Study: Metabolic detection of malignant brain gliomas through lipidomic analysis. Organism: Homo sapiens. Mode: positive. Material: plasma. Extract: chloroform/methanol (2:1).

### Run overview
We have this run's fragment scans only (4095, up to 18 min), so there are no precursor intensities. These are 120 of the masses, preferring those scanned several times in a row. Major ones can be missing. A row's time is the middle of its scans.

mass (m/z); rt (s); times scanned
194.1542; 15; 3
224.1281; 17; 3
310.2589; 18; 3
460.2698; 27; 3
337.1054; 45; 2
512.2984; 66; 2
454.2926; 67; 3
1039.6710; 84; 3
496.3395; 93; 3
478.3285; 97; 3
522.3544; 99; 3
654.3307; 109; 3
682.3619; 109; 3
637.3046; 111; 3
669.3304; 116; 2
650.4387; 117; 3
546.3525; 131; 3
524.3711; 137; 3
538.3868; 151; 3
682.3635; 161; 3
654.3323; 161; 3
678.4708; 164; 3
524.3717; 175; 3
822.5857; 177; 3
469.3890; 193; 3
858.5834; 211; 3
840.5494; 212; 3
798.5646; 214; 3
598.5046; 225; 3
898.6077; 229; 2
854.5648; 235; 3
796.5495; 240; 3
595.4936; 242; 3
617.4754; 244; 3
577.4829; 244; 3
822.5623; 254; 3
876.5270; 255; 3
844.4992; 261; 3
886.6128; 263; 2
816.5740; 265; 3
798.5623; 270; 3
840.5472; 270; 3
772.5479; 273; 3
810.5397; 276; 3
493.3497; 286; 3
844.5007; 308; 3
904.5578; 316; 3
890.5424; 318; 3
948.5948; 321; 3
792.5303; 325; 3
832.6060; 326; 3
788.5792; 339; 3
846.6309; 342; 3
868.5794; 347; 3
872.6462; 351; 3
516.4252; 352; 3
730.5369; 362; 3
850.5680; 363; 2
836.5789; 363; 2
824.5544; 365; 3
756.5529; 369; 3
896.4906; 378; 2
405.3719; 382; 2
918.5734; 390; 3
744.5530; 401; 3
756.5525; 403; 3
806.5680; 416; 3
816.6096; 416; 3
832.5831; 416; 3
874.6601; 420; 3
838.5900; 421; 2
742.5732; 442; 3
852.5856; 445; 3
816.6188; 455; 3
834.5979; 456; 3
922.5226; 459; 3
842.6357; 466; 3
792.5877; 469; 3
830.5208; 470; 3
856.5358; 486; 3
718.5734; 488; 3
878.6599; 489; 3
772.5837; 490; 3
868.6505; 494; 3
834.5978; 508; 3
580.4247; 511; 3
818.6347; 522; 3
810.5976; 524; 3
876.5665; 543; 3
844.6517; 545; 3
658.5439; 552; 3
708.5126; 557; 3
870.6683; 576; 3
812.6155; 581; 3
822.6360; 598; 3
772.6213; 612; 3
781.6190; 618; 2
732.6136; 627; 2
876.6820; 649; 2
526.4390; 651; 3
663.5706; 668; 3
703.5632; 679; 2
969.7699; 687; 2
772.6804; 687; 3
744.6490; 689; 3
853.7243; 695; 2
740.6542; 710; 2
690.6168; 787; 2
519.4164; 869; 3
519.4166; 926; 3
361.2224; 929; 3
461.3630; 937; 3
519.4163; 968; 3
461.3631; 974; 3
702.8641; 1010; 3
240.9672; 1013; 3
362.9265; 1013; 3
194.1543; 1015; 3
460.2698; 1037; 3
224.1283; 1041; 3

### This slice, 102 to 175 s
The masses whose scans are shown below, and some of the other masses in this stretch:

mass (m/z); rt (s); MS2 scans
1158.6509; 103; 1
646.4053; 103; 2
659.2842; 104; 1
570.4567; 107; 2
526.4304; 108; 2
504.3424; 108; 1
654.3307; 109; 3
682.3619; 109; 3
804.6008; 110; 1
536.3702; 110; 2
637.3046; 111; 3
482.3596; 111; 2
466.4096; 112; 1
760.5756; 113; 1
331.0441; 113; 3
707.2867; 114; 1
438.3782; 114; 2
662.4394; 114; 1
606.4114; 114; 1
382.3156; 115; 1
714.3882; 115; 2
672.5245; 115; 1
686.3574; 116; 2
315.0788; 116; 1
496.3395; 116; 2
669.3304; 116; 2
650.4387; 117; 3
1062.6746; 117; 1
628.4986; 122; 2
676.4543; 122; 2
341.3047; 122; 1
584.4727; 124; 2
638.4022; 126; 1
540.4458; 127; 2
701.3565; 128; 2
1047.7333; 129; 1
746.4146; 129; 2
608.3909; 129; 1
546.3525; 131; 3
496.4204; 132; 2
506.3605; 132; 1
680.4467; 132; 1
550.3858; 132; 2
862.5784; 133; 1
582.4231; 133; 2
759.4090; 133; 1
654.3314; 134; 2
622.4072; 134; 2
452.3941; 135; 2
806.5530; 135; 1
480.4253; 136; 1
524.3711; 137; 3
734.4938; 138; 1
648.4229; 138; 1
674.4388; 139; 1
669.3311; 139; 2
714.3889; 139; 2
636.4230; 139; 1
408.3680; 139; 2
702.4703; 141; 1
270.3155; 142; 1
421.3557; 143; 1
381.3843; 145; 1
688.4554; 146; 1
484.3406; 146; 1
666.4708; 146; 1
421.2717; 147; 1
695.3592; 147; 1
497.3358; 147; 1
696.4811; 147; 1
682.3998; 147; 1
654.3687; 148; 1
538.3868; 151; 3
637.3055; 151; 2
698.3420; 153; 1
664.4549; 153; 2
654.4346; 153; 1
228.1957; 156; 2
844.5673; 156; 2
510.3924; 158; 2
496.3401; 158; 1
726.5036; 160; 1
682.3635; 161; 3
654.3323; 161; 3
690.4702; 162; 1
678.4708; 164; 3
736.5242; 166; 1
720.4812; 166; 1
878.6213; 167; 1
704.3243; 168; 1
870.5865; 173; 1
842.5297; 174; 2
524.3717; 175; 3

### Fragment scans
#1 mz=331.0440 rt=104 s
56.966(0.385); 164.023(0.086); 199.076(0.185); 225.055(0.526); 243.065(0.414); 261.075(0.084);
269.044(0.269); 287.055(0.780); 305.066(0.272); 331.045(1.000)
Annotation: Losses from the precursor: CO2 to 287.055. Candidate ion formulas, none certain: C10H12N4O7P+ 0.10; C11H12ClN4O6+ 0.09. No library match.

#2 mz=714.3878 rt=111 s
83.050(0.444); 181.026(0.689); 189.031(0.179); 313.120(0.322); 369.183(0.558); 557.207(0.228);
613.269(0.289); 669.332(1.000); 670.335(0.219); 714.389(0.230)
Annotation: Losses from the precursor: C2H7N to 669.332. Low-mass fragments fit 83.050 C5H7O+. Formula: undetermined. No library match.

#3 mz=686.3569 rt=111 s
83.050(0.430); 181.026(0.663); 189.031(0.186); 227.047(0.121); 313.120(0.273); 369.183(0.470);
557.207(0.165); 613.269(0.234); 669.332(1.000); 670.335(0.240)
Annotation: C34H58NO9P2+; most likely C34H54O9P2 as [M+NH4]+. No structure assigned. (p = 0.80).
Peaks: 83.050 C5H7O+ | 181.026 C5H10O5P+ | 189.031 C7H10O4P+ | 227.047 C10H12O4P+ | 313.120 C15H22O5P+ | 369.183 C19H30O5P+ | 557.207 C26H39O9P2+ (loss of C8H19N) | 613.269 C30H47O9P2+ (loss of C4H11N) | 669.332 C34H55O9P2+ (loss of NH3)

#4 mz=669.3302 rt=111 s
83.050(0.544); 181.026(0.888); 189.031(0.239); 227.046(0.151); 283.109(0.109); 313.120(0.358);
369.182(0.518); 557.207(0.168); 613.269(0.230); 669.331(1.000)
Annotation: Elutes with scan 3, and together they fit one molecule, C34H54O9P2, as [M+NH4]+ there and [M+H]+ here. The ion is then C34H55O9P2+.
Peaks: 83.050 C5H7O+ | 181.026 C5H10O5P+ | 189.031 C7H10O4P+ | 227.046 C10H12O4P+ | 283.109 C14H20O4P+ | 313.120 C15H22O5P+ | 369.182 C19H30O5P+ | 557.207 C26H39O9P2+ (loss of C8H16) | 613.269 C30H47O9P2+ (loss of C4H8) | 669.331 C34H55O9P2+ precursor
Candidates for C34H54O9P2 [M+H]+, with the chance of each: COP(=O)(OCC1(CO)COP(=O)(Oc2ccc(C(C)(C)C)cc2C(C)(C)C)OC1)Oc1ccc(C(C)(C)C)cc1C(C)(C)C (in silico): 19% | not listed: 81%

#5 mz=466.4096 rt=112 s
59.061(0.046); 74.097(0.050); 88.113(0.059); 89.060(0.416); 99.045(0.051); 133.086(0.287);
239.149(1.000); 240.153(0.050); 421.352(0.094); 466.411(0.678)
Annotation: C25H56NO6+; most likely C25H52O6 as [M+NH4]+. No structure assigned. (p = 0.85).
Peaks: 99.045 C5H7O2+ | 239.149 C10H23O6+ | 421.352 C23H49O6+ (loss of C2H7N) | 466.411 C25H56NO6+ precursor
Candidates for C25H52O6 [M+NH4]+, with the chance of each: CCCCCCCCCCCCCCCOCCOCCOCCOCCOCCO: 29% | CCCCCCCCCCCCCC(C)OCCOCCOCCOCCOCCO (in silico): 6% | not listed: 65%

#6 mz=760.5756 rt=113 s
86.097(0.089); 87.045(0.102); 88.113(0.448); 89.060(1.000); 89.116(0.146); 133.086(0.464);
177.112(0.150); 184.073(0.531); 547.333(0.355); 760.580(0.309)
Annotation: Low-mass fragments fit 89.060 C4H9O2+, 88.113 C5H14N+, 87.045 C4H7O2+, 86.097 C5H12N+. Formula: undetermined. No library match.

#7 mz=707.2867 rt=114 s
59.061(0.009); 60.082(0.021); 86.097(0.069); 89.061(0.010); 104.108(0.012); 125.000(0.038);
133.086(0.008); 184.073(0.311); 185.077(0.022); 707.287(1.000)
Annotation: Elutes with scan 3, and the two masses fit one molecule, C34H54O9P2, as [M+NH4]+ there and [M+K]+ here. From this scan alone: Low-mass fragments fit 86.097 C5H12N+, 60.082 C3H10N+. Formula: undetermined. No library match.

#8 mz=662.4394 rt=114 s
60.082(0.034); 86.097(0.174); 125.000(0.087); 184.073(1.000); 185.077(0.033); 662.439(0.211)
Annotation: Probably PS O-28:2, C34H64NO9P, as [M+H]+. (p = 0.74).
Peaks: 86.097 C5H12N+ | 125.000 C2H6O4P+ | 662.439 C34H65NO9P+ precursor

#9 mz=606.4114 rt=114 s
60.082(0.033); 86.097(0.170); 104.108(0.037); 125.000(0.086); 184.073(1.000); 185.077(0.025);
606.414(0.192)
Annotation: C31H61NO8P+; most likely C31H60NO8P as [M+H]+. No structure assigned. (p = 0.97). Class: Glycerophospholipids.
Peaks: 86.097 C5H12N+ | 125.000 C2H6O4P+ | 606.414 C31H61NO8P+ precursor

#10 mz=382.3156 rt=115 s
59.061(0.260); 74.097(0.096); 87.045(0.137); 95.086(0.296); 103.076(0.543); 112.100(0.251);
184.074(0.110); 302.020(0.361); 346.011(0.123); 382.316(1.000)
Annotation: Low-mass fragments fit 95.086 C7H11+, 87.045 C4H7O2+, 74.097 C4H12N+, 59.061 C2H7N2+. Formula: undetermined. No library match.

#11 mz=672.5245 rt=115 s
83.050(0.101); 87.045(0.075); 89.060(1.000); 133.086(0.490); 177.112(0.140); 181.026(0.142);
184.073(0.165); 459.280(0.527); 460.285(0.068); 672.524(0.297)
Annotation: C34H74NO11+; most likely C34H70O11 as [M+NH4]+. No structure assigned. (p = 0.88).
Peaks: 83.050 C5H7O+ | 87.045 C4H7O2+ | 89.060 C4H9O2+ | 133.086 C6H13O3+ | 177.112 C8H17O4+ | 459.280 C20H43O11+ | 672.524 C34H74NO11+ precursor
Candidates for C34H70O11 [M+NH4]+, with the chance of each: CCCCCCCCCCCCCCOCCOCCOCCOCCOCCOCCOCCOCCOCCOCCO: 28% | CCCCCCCCCCCCC(C)OCCOCCOCCOCCOCCOCCOCCOCCOCCOCCO (in silico): 5% | not listed: 67%

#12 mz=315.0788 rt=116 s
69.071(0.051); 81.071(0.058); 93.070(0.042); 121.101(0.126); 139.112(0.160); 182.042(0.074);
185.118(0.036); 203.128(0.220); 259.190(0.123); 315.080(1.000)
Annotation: Composition C10H16N2NaO8+; not identified further. (p = 0.91). Class: Carboxylic acids and derivatives. This ion alone may not settle the call.
Peaks: 69.071 C5H9+ | 81.071 C6H9+ | 93.070 C7H9+ | 121.101 C9H13+ (loss of CH3N2NaO8) | 139.112 C9H15O+ (loss of CHN2NaO7) | 182.042 C6H9NNaO4+ (loss of C4H7NO4) | 315.080 C10H16N2NaO8+ precursor

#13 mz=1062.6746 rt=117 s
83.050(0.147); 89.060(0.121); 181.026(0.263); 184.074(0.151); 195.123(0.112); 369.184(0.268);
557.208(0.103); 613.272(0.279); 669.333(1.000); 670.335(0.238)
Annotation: Low-mass fragments fit 89.060 C4H9O2+, 83.050 C5H7O+. Formula: undetermined. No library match.

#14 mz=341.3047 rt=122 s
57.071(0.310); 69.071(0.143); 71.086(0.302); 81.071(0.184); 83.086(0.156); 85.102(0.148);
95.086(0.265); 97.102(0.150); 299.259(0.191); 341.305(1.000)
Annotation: Probably MG 18:0, C21H42O4, as [M+H-H2O]+. (p = 0.79).
Peaks: 57.071 C4H9+ | 69.071 C5H9+ | 71.086 C5H11+ | 81.071 C6H9+ | 83.086 C6H11+ | 85.102 C6H13+ | 95.086 C7H11+ | 97.102 C7H13+ | 299.259 C18H35O3+ (loss of C3H6) | 341.305 C21H41O3+ precursor

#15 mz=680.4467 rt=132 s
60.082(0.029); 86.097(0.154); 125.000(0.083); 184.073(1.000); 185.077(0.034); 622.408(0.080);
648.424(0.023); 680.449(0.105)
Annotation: Composition C34H67NO10P+; not identified further. (p = 0.99). Class: Glycerophospholipids.
Peaks: 86.097 C5H12N+ | 125.000 C2H6O4P+ | 622.408 C31H61NO9P+ (loss of C3H6O) | 680.449 C34H67NO10P+ precursor

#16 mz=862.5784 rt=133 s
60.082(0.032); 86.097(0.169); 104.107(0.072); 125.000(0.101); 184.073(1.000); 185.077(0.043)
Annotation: Low-mass fragments fit 104.107 C5H14NO+, 86.097 C5H12N+. Formula: undetermined. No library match.

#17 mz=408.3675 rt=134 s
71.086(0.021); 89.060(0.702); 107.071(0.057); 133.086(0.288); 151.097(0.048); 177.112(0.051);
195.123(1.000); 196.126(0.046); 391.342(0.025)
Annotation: [M+NH4]+ of C22H46O5; a weak lead is 2-[2-[2-(2-tetradecoxyethoxy)ethoxy]ethoxy]ethanol, CCCCCCCCCCCCCCOCCOCCOCCOCCO or something close to it. (p = 0.64). Class: Organooxygen compounds.
Peaks: 107.071 C4H11O3+ | 151.097 C6H15O4+ | 195.123 C8H19O5+

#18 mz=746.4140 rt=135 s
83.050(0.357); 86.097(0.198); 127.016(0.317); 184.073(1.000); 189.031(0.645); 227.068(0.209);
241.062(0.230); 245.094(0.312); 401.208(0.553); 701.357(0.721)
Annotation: Losses from the precursor: C2H7N to 701.357. Low-mass fragments fit 86.097 C5H12N+, 83.050 C5H7O+. Formula: undetermined. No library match.

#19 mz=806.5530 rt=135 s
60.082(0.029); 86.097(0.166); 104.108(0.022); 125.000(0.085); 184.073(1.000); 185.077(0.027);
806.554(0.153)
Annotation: Composition C42H81NO11P+; not identified further. (p = 0.96). Class: Glycerophospholipids.
Peaks: 86.097 C5H12N+ | 125.000 C2H6O4P+ | 806.554 C42H81NO11P+ precursor

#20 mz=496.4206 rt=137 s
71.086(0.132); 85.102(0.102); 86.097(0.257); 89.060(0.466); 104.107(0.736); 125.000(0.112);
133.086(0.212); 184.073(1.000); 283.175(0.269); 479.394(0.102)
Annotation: Low-mass fragments fit 104.107 C5H14NO+, 89.060 C4H9O2+, 86.097 C5H12N+, 85.102 C6H13+, 71.086 C5H11+. Formula: undetermined. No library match.

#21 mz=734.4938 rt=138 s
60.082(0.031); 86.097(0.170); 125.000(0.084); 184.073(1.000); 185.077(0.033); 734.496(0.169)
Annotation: Probably PS 32:1, C38H72NO10P, as [M+H]+. (p = 0.89).
Peaks: 86.097 C5H12N+ | 125.000 C2H6O4P+ | 734.496 C38H73NO10P+ precursor

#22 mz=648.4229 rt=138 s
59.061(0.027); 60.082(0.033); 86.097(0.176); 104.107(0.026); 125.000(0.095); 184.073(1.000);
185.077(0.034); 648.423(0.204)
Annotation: Ion formula probably C33H63NO9P+.
Peaks: 86.097 C5H12N+ | 125.000 C2H6O4P+ | 648.423 C33H63NO9P+ precursor

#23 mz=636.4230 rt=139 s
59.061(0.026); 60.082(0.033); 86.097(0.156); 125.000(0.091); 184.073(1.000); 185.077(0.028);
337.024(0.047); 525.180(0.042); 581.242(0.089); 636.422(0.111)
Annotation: C32H63NO9P+; most likely C32H62NO9P as [M+H]+. No structure assigned. (p = 0.82).
Peaks: 86.097 C5H12N+ | 125.000 C2H6O4P+ | 636.422 C32H63NO9P+ precursor

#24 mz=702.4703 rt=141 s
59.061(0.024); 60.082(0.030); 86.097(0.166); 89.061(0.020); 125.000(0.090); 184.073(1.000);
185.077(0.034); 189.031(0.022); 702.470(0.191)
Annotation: Ion formula probably C37H69NO9P+.
Peaks: 86.097 C5H12N+ | 125.000 C2H6O4P+ | 702.470 C37H69NO9P+ precursor

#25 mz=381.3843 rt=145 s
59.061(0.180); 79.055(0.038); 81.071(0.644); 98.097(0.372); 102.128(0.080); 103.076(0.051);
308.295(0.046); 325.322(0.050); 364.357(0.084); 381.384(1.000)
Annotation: C24H49N2O+; most likely C24H48N2O as [M+H]+. No structure assigned. (p = 0.85).
Peaks: 59.061 C2H7N2+ | 79.055 C6H7+ | 81.071 C6H9+ | 98.097 C6H12N+ | 102.128 C6H16N+ | 308.295 C20H38NO+ (loss of C4H11N) | 325.322 C20H41N2O+ (loss of C4H8) | 364.357 C24H46NO+ (loss of NH3) | 381.384 C24H49N2O+ precursor

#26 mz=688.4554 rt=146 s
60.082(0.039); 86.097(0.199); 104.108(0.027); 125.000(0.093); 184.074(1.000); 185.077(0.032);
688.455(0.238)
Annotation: Composition C34H68NNaO9P+; not identified further. (p = 0.90). Class: Glycerophospholipids. This ion alone may not settle the call.
Peaks: 86.097 C5H12N+ | 688.455 C34H68NNaO9P+ precursor

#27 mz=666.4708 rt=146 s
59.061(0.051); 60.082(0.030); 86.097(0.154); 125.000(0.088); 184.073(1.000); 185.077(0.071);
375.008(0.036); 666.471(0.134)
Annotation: A weak lead: PC 26:0;O, C34H68NO9P, [M+H]+. (p = 0.55).
Peaks: 86.097 C5H12N+ | 125.000 C2H6O4P+ | 666.471 C34H69NO9P+ precursor

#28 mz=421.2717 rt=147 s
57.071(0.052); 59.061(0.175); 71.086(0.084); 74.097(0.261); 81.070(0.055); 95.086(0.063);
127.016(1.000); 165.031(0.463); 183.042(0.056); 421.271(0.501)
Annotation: Low-mass fragments fit 95.086 C7H11+, 81.070 C6H9+, 74.097 C4H12N+, 71.086 C5H11+, 59.061 C2H7N2+, 57.071 C4H9+. Formula: undetermined. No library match.

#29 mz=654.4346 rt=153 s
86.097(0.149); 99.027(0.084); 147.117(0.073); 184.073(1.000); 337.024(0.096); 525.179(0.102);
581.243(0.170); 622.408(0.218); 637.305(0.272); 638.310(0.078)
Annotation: C32H65NO10P+; most likely C32H64NO10P as [M+H]+. No structure assigned. (p = 0.73).
Peaks: 86.097 C5H12N+ | 147.117 C11H15+ | 622.408 C31H61NO9P+ (loss of CH4O)

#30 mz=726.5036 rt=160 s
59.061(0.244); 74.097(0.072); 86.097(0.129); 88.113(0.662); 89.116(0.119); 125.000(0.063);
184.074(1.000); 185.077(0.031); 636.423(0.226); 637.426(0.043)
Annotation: Lipid: PC 32:4 (C40H72NO8P, [M+H]+).
Peaks: 74.097 C4H12N+ | 86.097 C5H12N+ | 88.113 C5H14N+ | 125.000 C2H6O4P+

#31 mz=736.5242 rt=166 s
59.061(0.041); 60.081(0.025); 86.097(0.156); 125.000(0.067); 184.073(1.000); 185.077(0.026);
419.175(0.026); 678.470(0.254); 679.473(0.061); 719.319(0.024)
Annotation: [M+H]+ of PC O-34:6, C42H74NO7P (rule-based lipid annotation).
Peaks: 86.097 C5H12N+ | 125.000 C2H6O4P+

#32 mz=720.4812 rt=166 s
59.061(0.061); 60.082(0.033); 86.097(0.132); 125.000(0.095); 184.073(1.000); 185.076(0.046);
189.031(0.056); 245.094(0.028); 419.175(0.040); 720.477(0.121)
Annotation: Ion formula probably C37H71NO10P+. (p = 0.75). Class: Glycerophospholipids.
Peaks: 86.097 C5H12N+ | 125.000 C2H6O4P+ | 189.031 C7H10O4P+ | 720.477 C37H71NO10P+ precursor

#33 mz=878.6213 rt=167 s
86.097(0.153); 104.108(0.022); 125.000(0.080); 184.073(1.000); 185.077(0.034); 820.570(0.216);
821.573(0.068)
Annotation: [M+H]+ of PC 42:6;O, C50H88NO9P. (p = 0.97).
Peaks: 86.097 C5H12N+ | 125.000 C2H6O4P+ | 820.570 C47H81O9P+•

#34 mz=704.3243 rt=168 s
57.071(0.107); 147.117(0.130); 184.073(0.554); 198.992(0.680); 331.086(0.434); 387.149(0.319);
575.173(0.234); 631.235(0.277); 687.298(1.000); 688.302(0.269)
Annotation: Best formula C38H43F2N5O6 as [M+H]+; not identified further.
Peaks: 57.071 C4H9+ | 147.117 C11H15+ | 575.173 C30H25F2N4O6+ (loss of C8H19N) | 631.235 C34H33F2N4O6+ (loss of C4H11N) | 687.298 C38H41F2N4O6+ (loss of NH3)

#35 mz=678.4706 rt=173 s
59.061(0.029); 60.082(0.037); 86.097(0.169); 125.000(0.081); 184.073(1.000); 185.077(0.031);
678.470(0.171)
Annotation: Composition C35H69NO9P+; not identified further. (p = 0.98). Class: Glycerophospholipids.
Peaks: 86.097 C5H12N+ | 125.000 C2H6O4P+ | 678.470 C35H69NO9P+ precursor

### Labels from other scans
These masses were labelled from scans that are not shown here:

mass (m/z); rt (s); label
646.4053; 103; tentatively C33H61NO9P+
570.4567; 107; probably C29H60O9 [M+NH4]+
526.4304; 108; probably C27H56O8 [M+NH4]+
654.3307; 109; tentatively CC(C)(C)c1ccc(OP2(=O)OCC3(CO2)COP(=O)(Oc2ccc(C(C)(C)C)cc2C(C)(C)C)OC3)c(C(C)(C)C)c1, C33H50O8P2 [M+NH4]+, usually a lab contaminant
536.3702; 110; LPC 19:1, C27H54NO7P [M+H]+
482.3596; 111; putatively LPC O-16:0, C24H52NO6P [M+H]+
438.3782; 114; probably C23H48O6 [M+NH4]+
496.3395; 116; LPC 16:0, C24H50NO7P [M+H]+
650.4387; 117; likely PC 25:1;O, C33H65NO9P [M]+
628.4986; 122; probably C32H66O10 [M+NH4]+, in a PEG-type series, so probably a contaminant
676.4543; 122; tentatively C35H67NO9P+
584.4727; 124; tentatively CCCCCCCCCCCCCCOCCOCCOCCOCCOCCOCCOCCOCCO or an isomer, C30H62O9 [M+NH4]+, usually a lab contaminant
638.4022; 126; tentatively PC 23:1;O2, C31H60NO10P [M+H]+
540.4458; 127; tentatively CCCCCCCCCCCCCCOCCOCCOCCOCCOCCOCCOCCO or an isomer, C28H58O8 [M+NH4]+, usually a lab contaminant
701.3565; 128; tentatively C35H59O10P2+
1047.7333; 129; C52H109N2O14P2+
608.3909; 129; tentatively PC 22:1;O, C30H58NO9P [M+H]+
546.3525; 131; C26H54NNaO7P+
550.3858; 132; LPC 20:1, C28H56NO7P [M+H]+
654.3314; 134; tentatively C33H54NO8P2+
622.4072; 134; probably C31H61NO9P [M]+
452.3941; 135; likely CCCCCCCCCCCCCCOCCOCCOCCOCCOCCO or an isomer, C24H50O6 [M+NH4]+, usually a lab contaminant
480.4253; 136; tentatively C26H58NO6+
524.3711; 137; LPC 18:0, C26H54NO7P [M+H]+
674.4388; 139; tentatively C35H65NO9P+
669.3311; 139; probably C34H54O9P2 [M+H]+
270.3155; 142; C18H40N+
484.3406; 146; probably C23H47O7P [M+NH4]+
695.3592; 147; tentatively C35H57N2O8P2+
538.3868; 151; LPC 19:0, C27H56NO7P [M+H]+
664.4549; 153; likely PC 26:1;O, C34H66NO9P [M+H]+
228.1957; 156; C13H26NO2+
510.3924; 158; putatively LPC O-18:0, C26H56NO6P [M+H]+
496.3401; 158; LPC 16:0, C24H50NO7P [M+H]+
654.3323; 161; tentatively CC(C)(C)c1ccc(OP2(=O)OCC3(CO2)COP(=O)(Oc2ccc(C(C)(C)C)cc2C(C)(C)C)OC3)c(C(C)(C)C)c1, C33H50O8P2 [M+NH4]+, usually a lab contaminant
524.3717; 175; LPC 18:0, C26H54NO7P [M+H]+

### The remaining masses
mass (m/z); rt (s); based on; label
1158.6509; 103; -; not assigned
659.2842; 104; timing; probably [M+Na]+ of the molecule that gives 654.3307 (C33H50O8P2), usually a lab contaminant
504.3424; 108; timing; probably [M+Na]+ of the molecule that gives 482.3596 (putatively LPC O-16:0)
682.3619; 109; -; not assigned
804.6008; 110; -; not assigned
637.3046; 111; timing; probably [M+H]+ of the molecule that gives 654.3307 (C33H50O8P2), usually a lab contaminant
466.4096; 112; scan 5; probably C25H52O6 [M+NH4]+
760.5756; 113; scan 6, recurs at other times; not assigned (perhaps background, or a peak's tail)
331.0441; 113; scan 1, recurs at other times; not assigned (perhaps background, or a peak's tail)
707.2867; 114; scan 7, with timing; probably [M+K]+ of the molecule that gives 669.3304 (C34H54O9P2)
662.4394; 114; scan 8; likely PS O-28:2, C34H64NO9P [M+H]+
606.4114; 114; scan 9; probably C31H60NO8P [M+H]+
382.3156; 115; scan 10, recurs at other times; not assigned (perhaps background, or a peak's tail)
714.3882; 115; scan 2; not assigned
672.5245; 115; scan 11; probably C34H70O11 [M+NH4]+, in a PEG-type series, so probably a contaminant
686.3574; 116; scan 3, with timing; probably [M+NH4]+ of the molecule that gives 669.3304 (C34H54O9P2)
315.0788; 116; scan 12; probably C10H16N2NaO8+
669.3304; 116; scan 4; probably C34H54O9P2 [M+H]+
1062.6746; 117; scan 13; not assigned
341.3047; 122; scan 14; likely MG 18:0, C21H42O4 [M+H-H2O]+
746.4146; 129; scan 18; not assigned
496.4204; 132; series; probably an ethoxylated polymer, in a series 44.026 Da apart in neutral mass
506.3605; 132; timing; probably [M+H-H2O]+ of the molecule that gives 524.3711 (LPC 18:0)
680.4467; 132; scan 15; C34H67NO10P+
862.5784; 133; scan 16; not assigned
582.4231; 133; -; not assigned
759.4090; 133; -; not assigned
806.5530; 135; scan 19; C42H81NO11P+
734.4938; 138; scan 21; likely PS 32:1, C38H72NO10P [M+H]+
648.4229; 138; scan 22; tentatively C33H63NO9P+
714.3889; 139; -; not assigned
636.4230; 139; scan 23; probably C32H62NO9P [M+H]+
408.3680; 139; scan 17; tentatively 2-[2-[2-(2-tetradecoxyethoxy)ethoxy]ethoxy]ethanol or an isomer, C22H46O5 [M+NH4]+, usually a lab contaminant
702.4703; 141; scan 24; tentatively C37H69NO9P+
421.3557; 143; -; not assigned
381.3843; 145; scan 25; probably C24H48N2O [M+H]+
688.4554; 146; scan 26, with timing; probably [M+Na]+ of the molecule that gives 666.4708 (tentatively PC 26:0;O)
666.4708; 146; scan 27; tentatively PC 26:0;O, C34H68NO9P [M+H]+
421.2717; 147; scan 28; not assigned
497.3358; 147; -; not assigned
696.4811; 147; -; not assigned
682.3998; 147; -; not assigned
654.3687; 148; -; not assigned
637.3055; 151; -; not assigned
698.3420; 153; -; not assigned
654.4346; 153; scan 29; probably C32H64NO10P [M+H]+
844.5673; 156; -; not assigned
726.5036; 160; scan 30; PC 32:4, C40H72NO8P [M+H]+
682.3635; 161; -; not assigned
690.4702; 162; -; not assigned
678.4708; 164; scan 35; C35H69NO9P+
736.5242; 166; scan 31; PC O-34:6, C42H74NO7P [M+H]+
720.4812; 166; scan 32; tentatively C37H71NO10P+
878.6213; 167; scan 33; PC 42:6;O, C50H88NO9P [M+H]+
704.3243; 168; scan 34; probably C38H43F2N5O6 [M+H]+
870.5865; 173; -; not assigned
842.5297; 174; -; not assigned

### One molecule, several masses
- At 109 s, 3 masses probably come from one molecule, tentatively CC(C)(C)c1ccc(OP2(=O)OCC3(CO2)COP(=O)(Oc2ccc(C(C)(C)C)cc2C(C)(C)C)OC3)c(C(C)(C)C)c1 (C33H50O8P2), usually a lab contaminant: 654.3307 [M+NH4]+, 637.3046 [M+H]+ and 659.2842 [M+Na]+.
- At 111 s, 2 masses probably come from one molecule, putatively LPC O-16:0 (C24H52NO6P): 482.3596 [M+H]+ and 504.3424 [M+Na]+.
- At 116 s, 3 masses probably come from one molecule, C34H54O9P2: 669.3304 [M+H]+, 686.3574 [M+NH4]+ and 707.2867 [M+K]+.
- At 137 s, 2 masses probably come from one molecule, LPC 18:0 (C26H54NO7P): 524.3711 [M+H]+ and 506.3605 [M+H-H2O]+.
- At 146 s, 2 masses probably come from one molecule, tentatively PC 26:0;O (C34H68NO9P): 666.4708 [M+H]+ and 688.4554 [M+Na]+.